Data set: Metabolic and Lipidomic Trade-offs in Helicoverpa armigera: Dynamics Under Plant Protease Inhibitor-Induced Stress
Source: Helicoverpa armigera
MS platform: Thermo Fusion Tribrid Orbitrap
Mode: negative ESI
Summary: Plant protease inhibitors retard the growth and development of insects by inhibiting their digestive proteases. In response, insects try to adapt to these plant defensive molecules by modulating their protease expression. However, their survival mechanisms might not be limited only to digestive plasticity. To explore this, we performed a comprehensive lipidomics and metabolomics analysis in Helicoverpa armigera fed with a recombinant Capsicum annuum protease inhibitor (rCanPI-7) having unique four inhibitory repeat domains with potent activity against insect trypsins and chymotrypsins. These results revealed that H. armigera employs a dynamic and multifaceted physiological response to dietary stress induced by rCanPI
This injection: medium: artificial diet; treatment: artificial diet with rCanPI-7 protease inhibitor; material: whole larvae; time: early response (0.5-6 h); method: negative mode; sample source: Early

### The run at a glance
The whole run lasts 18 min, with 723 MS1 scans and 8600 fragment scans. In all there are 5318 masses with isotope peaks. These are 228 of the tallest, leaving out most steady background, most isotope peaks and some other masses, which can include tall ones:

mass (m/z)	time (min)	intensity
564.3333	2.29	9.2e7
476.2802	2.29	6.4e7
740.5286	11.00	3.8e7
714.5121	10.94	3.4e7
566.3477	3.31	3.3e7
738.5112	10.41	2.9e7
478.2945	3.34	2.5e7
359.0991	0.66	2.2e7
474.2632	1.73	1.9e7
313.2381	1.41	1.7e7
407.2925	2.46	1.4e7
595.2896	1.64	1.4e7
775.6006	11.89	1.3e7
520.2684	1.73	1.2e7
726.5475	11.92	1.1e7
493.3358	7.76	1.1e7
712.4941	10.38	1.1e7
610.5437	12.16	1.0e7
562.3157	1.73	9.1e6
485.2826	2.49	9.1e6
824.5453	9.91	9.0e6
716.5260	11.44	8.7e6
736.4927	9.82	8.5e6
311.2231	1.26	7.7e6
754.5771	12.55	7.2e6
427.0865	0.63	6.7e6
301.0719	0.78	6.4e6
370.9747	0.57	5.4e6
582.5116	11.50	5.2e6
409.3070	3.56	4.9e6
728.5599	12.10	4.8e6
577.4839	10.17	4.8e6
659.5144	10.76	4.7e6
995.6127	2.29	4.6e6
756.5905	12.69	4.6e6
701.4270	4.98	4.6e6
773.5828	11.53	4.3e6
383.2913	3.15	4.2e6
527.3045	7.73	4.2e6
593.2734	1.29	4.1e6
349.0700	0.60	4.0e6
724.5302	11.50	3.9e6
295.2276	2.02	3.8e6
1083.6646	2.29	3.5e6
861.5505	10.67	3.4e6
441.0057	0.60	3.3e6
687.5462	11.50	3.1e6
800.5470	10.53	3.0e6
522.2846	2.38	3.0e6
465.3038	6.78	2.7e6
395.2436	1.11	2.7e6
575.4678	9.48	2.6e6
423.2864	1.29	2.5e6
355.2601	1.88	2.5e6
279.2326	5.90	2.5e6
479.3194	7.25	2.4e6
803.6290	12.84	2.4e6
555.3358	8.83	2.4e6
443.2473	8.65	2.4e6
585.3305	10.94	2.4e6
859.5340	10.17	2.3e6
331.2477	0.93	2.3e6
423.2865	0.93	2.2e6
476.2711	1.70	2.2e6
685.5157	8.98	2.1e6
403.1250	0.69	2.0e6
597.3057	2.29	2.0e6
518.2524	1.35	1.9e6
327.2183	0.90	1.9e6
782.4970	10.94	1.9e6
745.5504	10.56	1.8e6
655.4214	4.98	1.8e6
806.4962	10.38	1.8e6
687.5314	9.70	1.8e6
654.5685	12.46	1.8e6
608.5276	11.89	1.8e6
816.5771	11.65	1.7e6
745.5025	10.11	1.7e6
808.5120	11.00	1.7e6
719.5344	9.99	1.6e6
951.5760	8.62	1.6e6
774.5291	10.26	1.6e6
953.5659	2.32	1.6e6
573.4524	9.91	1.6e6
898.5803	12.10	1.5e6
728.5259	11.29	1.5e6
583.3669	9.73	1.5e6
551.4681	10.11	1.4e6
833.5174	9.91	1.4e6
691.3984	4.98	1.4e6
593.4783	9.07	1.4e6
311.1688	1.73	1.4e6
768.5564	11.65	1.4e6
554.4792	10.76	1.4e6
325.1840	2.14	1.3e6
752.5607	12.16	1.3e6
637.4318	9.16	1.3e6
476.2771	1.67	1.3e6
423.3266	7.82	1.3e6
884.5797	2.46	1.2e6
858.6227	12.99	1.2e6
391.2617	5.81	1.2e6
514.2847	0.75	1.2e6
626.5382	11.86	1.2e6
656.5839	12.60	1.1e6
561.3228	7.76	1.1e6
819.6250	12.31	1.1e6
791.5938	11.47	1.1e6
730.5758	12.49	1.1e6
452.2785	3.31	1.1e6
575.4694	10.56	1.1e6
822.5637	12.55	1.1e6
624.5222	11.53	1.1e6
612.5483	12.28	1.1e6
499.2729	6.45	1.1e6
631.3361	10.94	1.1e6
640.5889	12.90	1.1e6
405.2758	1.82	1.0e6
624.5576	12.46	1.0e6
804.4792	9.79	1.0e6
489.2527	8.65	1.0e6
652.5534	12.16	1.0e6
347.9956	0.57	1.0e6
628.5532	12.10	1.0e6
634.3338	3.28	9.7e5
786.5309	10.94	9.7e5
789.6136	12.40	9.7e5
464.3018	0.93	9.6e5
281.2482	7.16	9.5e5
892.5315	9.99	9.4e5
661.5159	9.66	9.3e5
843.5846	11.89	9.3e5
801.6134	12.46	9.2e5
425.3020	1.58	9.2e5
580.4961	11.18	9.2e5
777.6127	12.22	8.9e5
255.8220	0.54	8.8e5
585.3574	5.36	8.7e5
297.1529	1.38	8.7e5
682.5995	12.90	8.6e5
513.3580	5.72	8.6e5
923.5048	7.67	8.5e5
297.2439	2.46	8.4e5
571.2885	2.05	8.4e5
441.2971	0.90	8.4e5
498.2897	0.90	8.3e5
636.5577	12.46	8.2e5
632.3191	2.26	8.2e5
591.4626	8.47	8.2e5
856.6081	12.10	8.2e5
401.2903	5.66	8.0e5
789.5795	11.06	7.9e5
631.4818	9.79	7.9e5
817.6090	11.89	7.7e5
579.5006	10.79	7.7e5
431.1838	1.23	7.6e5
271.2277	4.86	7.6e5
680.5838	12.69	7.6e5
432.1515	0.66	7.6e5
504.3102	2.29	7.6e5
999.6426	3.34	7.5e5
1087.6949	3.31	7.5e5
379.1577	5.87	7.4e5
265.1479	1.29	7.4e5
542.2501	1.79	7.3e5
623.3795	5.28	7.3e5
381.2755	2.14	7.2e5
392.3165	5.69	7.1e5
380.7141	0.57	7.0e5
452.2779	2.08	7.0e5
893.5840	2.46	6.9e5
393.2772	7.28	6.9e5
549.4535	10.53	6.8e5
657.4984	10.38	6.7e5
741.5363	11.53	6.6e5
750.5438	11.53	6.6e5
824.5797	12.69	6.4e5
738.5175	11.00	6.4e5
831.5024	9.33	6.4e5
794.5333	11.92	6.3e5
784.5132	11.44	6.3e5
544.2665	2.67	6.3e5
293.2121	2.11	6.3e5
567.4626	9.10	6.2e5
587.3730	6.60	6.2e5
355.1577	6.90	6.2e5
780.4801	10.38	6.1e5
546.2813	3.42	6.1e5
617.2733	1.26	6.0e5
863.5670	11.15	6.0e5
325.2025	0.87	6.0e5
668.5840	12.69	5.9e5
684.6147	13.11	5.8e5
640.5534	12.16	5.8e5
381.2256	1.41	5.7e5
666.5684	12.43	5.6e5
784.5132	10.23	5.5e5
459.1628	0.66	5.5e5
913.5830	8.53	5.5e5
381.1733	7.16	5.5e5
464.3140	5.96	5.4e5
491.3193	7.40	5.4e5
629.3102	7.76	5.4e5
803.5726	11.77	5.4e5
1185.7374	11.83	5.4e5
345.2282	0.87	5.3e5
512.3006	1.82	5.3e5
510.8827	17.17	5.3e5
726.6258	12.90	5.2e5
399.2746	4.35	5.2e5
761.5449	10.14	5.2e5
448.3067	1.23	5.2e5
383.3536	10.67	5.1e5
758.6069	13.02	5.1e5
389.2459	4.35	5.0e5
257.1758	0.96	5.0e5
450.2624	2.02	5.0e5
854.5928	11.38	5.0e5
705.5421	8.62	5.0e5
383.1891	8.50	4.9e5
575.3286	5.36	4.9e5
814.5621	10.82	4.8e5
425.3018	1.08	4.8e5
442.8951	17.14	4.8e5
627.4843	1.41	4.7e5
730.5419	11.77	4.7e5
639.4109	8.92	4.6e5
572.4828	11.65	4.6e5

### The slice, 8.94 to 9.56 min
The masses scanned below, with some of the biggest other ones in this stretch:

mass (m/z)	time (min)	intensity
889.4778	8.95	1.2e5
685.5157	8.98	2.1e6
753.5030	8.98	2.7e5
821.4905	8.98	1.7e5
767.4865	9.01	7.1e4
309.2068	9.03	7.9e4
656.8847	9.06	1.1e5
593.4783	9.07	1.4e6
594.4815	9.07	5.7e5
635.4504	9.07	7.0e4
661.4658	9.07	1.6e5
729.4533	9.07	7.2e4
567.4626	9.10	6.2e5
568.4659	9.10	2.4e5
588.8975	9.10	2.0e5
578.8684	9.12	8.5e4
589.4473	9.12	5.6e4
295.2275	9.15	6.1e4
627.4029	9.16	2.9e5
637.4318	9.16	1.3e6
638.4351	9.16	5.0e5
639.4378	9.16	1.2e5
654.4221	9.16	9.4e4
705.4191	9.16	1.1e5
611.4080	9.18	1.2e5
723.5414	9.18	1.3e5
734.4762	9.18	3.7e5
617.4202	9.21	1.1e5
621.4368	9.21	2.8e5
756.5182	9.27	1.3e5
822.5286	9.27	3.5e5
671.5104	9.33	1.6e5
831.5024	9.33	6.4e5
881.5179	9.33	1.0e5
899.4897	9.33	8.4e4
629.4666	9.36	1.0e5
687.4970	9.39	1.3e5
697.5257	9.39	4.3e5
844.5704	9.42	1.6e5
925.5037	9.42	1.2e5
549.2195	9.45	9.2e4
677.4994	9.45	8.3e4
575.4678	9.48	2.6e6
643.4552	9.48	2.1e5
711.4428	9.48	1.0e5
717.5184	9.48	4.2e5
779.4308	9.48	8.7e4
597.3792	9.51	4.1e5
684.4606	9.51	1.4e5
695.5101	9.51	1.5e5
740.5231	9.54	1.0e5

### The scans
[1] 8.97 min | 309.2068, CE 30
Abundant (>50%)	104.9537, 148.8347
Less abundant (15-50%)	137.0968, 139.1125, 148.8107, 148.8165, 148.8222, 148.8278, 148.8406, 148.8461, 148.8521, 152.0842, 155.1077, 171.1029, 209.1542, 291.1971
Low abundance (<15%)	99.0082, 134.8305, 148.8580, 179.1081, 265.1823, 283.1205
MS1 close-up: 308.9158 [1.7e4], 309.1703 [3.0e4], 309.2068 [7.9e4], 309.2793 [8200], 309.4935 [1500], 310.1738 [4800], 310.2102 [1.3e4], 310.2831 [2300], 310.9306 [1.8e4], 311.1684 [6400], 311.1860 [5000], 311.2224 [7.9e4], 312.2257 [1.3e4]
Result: Composition C18H29O4-; not identified further. Much of the strong signal is not assigned to this ion.

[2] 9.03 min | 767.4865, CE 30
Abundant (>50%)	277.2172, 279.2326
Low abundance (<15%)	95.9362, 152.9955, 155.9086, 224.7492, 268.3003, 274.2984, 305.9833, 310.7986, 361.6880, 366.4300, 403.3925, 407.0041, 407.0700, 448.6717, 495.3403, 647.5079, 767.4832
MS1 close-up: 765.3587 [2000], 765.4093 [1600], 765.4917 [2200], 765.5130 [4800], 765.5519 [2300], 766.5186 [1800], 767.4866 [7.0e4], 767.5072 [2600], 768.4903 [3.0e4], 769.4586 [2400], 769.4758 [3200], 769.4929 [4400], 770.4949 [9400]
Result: PG 18:2_18:3, C42H73O10P, [M-H]-; phosphatidylglycerol (or its isomer BMP) by its class-specific fragments. Chain lengths come from the fragments; sn-positions and double-bond positions are open.
Assigned peaks: 767.4832: precursor | 403.3925: C28H51O- | 279.2326: C18H31O2- | 277.2172: C18H29O2- | 152.9955: C3H6O5P-

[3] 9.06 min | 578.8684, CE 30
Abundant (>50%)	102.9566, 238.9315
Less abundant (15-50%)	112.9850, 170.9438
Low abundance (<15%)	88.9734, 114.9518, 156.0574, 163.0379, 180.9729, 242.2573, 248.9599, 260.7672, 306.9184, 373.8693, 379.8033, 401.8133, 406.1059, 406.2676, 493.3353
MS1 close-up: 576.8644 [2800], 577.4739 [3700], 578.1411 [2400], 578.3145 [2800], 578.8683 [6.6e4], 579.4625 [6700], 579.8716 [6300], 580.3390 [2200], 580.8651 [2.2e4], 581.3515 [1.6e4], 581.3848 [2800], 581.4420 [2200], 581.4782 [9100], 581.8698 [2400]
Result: Reads as inorganic or metal-containing ion. (p = 0.80)

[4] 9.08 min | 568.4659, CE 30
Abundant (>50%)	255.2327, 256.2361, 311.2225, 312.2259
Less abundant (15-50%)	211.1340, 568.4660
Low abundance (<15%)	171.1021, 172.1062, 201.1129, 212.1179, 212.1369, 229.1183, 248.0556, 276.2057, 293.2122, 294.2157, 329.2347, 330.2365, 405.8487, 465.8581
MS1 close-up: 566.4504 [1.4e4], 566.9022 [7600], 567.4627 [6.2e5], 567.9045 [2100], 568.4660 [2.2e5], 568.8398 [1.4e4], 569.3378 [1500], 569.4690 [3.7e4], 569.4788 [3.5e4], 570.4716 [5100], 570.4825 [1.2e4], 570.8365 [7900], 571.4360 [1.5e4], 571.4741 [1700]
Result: Composition C34H63O6-; not identified further. What was isolated is the M+1 isotope of that ion.

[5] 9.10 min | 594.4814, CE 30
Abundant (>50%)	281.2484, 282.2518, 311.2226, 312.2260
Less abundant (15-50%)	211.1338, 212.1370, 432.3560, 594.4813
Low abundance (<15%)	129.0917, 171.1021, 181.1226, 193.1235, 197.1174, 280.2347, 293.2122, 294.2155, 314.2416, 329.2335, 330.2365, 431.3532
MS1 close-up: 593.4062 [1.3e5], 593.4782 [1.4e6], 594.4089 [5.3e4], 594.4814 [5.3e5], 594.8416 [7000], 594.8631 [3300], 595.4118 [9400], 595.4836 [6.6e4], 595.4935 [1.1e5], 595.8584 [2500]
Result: Composition C36H65O6-; not identified further. (p = 0.98) Class: Fatty Acyls. What was isolated is the M+1 isotope of that ion.

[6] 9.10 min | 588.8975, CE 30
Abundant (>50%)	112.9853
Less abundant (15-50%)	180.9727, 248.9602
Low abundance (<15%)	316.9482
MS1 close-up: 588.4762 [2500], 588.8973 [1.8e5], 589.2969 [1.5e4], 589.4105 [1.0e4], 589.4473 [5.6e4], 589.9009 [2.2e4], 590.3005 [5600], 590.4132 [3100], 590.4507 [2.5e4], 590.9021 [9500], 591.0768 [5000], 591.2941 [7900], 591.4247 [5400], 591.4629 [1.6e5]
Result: Reads as inorganic or metal-containing ion. (p = 0.80)

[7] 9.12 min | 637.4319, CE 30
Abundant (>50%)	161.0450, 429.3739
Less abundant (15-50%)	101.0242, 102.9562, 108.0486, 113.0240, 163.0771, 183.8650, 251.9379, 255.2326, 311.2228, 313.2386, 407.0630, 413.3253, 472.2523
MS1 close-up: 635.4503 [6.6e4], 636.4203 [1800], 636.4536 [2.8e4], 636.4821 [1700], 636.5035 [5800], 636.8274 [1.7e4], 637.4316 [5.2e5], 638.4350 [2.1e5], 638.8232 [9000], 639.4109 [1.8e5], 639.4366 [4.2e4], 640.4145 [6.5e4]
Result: Tentative composition C36H61O9-. (p = 0.84).
Assigned peaks: 429.3739: C29H49O2- | 413.3253: C24H45O5- | 313.2386: C18H33O4- | 311.2228: C18H31O4- | 255.2326: C16H31O2- | 163.0771: C10H11O2- | 161.0450: C6H9O5- | 113.0240: C5H5O3- | 101.0242: C4H5O3-
Candidates for C35H60O7 [M+HCOO]-, with the chance of each: Cc1c(C)c2c(c(C)c1OC1OC(CO)C(O)C(O)C1O)CCC(C)(CCCC(C)CCCC(C)CCCC(C)C)O2, p=0.16 | none of these, p=0.84

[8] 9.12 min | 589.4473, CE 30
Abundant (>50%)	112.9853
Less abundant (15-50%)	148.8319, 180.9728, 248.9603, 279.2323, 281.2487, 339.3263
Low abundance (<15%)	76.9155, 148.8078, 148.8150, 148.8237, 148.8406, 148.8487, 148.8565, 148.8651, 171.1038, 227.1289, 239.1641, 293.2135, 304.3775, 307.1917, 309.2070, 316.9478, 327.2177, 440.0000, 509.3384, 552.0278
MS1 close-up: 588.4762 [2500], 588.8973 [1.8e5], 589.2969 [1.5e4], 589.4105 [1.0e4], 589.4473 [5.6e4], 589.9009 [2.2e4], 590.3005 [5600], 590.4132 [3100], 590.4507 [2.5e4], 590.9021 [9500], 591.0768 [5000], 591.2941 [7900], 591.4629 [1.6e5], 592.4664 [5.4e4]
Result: Likely formula C34H64O6 ([M+Na-2H]-, ion C34H62NaO6-). This ion alone may not settle the call. (p = 0.76) The spectrum may be mixed.
Assigned peaks: 339.3263: C22H43O2- | 327.2177: C18H31O5- | 309.2070: C18H29O4- | 307.1917: C18H27O4- | 293.2135: C18H29O3- | 281.2487: C18H33O2- | 279.2323: C18H31O2- | 112.9853: C2H2NaO4-

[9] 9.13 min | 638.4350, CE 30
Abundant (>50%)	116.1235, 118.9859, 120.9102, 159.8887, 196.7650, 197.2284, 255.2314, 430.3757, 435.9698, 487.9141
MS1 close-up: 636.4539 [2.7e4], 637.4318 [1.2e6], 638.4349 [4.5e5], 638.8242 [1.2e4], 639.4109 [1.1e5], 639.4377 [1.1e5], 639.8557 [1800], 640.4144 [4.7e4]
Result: Tentative composition C36H61O9-. What was isolated is the M+1 isotope of that ion.

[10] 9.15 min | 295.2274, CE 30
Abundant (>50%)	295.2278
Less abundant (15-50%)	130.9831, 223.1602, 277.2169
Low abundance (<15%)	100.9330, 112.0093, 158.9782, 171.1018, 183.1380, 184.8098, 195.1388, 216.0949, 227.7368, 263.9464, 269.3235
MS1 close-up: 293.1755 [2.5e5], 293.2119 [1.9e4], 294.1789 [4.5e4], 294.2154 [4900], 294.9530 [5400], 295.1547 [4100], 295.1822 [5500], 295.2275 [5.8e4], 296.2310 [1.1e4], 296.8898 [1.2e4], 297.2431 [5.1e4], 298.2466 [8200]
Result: Composition C18H31O3-; not identified further. May be an in-source fragment.

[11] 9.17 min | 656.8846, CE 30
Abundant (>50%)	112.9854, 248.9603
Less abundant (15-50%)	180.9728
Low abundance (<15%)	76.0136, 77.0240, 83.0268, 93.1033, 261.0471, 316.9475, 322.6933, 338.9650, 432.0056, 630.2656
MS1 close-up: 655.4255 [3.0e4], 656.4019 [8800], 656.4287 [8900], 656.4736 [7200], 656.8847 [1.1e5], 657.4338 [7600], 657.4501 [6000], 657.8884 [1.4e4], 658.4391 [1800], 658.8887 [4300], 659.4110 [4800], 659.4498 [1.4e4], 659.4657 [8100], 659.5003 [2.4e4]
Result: Reads as inorganic or metal-containing ion. (p = 0.80)

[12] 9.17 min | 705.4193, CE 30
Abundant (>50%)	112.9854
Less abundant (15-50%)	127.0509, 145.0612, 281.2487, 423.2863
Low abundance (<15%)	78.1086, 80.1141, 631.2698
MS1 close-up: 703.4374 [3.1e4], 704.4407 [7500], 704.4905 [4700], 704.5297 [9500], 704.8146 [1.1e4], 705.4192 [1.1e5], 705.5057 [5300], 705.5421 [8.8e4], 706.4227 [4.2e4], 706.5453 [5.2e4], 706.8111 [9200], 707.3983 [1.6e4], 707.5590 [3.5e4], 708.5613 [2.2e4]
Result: Comes out with scan 7, and the two masses fit one molecule, C35H60O7, as [M+HCOO]- there and [M+HCOO+HCOONa]- here. That would make the ion C37H62NaO11-.
Assigned peaks: 423.2863: C26H40NaO3- | 281.2487: C18H33O2- | 112.9854: C2H2NaO4-

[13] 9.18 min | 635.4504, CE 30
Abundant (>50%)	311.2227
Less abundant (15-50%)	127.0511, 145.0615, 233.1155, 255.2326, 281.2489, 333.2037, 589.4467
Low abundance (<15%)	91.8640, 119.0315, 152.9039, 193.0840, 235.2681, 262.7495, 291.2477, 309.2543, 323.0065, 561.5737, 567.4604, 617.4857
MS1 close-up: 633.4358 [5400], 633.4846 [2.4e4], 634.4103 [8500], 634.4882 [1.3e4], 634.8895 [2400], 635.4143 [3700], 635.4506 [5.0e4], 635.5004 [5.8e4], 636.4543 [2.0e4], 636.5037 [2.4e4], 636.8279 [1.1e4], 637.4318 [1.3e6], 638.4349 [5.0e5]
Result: Composition C35H64NaO8-; not identified further. This ion alone may not settle the call. (p = 0.92).
Assigned peaks: 589.4467: C34H62NaO6- (loss of CH2O2) | 333.2037: C18H30NaO4- | 311.2227: C18H31O4- | 281.2489: C18H33O2- | 255.2326: C16H31O2- | 233.1155: C12H18NaO3- | 193.0840: C9H14NaO3-

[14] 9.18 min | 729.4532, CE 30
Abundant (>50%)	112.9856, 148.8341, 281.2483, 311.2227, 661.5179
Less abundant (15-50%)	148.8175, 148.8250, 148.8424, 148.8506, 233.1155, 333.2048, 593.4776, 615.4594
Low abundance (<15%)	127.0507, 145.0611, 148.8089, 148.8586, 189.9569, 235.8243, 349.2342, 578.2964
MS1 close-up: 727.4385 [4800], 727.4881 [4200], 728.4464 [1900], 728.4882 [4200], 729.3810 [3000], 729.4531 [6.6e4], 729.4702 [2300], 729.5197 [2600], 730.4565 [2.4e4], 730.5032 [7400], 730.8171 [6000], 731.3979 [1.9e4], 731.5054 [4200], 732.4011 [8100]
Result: Formula: undetermined. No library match.

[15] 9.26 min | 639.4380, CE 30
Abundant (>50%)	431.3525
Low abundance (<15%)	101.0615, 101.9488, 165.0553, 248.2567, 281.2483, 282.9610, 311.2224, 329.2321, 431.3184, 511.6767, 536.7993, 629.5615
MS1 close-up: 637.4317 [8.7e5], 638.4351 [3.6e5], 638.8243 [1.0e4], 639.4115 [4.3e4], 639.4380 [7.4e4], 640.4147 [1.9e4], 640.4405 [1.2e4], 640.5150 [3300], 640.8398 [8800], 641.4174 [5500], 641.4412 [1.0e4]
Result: Tentative composition C36H61O9-. What was isolated is the M+2 isotope of that ion. (p = 0.72)

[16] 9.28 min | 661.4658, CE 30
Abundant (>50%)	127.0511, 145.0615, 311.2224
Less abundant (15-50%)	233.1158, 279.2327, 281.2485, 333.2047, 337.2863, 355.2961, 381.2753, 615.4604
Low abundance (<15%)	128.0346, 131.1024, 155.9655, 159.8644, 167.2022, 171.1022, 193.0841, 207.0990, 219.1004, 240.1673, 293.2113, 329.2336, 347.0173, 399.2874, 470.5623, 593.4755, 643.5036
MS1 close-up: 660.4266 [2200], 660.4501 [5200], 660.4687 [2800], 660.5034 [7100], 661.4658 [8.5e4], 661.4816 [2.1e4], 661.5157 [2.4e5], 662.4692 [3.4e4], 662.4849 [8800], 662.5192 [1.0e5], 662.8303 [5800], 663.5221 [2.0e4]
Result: Tentative composition C37H66NaO8-. This ion alone may not settle the call. (p = 0.76) The spectrum may be mixed.
Assigned peaks: 615.4604: C36H64NaO6- (loss of CH2O2) | 399.2874: C24H40NaO3- | 381.2753: C24H38NaO2- | 355.2961: C23H40NaO- | 333.2047: C18H30NaO4- | 329.2336: C18H33O5- | 311.2224: C18H31O4- | 293.2113: C18H29O3- | 281.2485: C18H33O2- | 279.2327: C18H31O2- | 233.1158: C12H18NaO3- | 219.1004: C11H16NaO3- | 207.0990: C10H16NaO3- | 193.0841: C9H14NaO3- | 171.1022: C9H15O3-

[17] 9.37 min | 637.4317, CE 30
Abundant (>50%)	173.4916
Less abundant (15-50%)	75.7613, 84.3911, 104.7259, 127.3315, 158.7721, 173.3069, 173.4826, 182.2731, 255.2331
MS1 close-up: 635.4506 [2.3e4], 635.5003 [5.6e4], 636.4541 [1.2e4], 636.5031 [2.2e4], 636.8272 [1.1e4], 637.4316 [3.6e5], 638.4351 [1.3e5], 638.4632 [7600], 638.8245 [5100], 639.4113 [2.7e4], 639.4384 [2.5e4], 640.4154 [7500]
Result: Tentative composition C36H61O9-. A better scan would help confirm this. Much of the strong signal is not assigned to this ion.

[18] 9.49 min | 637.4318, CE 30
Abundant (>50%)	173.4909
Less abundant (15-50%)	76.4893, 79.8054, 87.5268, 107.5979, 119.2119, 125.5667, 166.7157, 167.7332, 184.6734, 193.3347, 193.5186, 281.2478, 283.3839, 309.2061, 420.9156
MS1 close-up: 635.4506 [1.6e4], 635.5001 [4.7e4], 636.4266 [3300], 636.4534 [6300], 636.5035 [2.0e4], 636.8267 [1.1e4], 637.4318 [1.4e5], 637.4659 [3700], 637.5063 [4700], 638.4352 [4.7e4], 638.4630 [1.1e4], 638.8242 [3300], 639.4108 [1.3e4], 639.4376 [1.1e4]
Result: Tentative composition C36H61O9-. Much of the strong signal is not assigned to this ion.

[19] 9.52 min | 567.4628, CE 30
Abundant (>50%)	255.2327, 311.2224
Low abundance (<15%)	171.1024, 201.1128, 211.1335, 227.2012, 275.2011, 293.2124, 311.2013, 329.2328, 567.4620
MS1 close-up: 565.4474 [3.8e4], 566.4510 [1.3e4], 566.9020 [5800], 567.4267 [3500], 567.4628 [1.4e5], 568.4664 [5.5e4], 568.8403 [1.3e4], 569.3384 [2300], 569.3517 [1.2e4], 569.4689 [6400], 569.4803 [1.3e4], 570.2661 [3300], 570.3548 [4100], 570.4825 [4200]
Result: Composition C34H63O6-; not identified further. (p = 0.99). Class: Fatty Acyls.
Assigned peaks: 567.4620: precursor | 329.2328: C18H33O5- | 311.2224: C18H31O4- | 293.2124: C18H29O3- | 255.2327: C16H31O2- | 227.2012: C14H27O2- | 211.1335: C12H19O3- | 171.1024: C9H15O3-

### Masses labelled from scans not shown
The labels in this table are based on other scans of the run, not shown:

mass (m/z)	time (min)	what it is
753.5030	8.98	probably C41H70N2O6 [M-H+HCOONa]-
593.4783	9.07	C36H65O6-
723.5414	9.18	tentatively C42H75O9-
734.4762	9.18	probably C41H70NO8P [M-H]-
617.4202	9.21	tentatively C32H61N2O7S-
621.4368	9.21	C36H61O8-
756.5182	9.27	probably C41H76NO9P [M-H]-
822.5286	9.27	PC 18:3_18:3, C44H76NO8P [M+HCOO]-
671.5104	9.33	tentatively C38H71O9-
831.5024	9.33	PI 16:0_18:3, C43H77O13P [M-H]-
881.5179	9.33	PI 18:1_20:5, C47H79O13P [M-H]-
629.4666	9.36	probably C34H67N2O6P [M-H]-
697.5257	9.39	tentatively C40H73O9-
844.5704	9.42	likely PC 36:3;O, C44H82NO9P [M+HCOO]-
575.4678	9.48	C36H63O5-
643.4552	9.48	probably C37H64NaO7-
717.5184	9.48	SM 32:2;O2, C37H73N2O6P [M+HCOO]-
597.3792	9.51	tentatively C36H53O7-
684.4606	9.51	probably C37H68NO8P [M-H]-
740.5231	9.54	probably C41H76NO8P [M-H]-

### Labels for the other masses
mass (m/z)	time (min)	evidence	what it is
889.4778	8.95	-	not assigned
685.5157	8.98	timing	probably [M-H]- of the molecule that gives 753.5030 (C41H70N2O6)
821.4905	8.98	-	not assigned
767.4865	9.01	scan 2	PG 18:2_18:3 or its isomer BMP, C42H73O10P [M-H]-
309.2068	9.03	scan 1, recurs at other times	probably C18H29O4- (the spectrum may be mixed) (perhaps background, or a peak's tail)
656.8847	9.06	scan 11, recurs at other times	probably an inorganic or metal-containing ion (perhaps background, or a peak's tail)
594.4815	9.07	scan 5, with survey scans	probably an isotope peak of 593.4783
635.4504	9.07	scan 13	probably C35H64NaO8-
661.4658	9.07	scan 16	tentatively C37H66NaO8- (the spectrum may be mixed)
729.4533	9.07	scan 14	not assigned
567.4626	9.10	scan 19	C34H63O6-
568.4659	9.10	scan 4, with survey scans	probably an isotope peak of 567.4626
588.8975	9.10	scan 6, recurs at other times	probably an inorganic or metal-containing ion (perhaps background, or a peak's tail)
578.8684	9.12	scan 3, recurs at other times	probably an inorganic or metal-containing ion (perhaps background, or a peak's tail)
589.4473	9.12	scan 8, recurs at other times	probably C34H64O6 [M+Na-2H]- (the spectrum may be mixed) (perhaps background, or a peak's tail)
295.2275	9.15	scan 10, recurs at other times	probably C18H31O3- (perhaps background, or a peak's tail)
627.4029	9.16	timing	probably [M+Cl]- of the molecule that gives 637.4318 (tentatively C35H60O7)
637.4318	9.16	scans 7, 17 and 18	tentatively C36H61O9-, which with 627.4029, 654.4221 and 705.4191 fits [M+HCOO]- of C35H60O7
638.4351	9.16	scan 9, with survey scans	probably an isotope peak of 637.4318
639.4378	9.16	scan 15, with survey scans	probably an isotope peak of 637.4318
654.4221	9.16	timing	probably [M+NO3]- of the molecule that gives 637.4318 (tentatively C35H60O7)
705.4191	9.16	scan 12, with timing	probably [M+HCOO+HCOONa]- of the molecule that gives 637.4318 (tentatively C35H60O7)
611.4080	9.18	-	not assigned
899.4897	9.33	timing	probably [M-H+HCOONa]- of the molecule that gives 831.5024 (PI 16:0_18:3)
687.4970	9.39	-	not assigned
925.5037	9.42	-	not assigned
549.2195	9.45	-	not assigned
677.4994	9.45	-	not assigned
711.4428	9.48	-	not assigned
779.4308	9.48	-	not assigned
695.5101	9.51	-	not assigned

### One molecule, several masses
- At 8.98 min, 2 masses probably come from one molecule, C41H70N2O6: 753.5030 [M-H+HCOONa]- and 685.5157 [M-H]-.
- At 9.16 min, 4 masses probably come from one molecule, C35H60O7: 637.4318 [M+HCOO]-, 627.4029 [M+Cl]-, 654.4221 [M+NO3]- and 705.4191 [M+HCOO+HCOONa]-.
- At 9.33 min, 2 masses probably come from one molecule, PI 16:0_18:3 (C43H77O13P): 831.5024 [M-H]- and 899.4897 [M-H+HCOONa]-.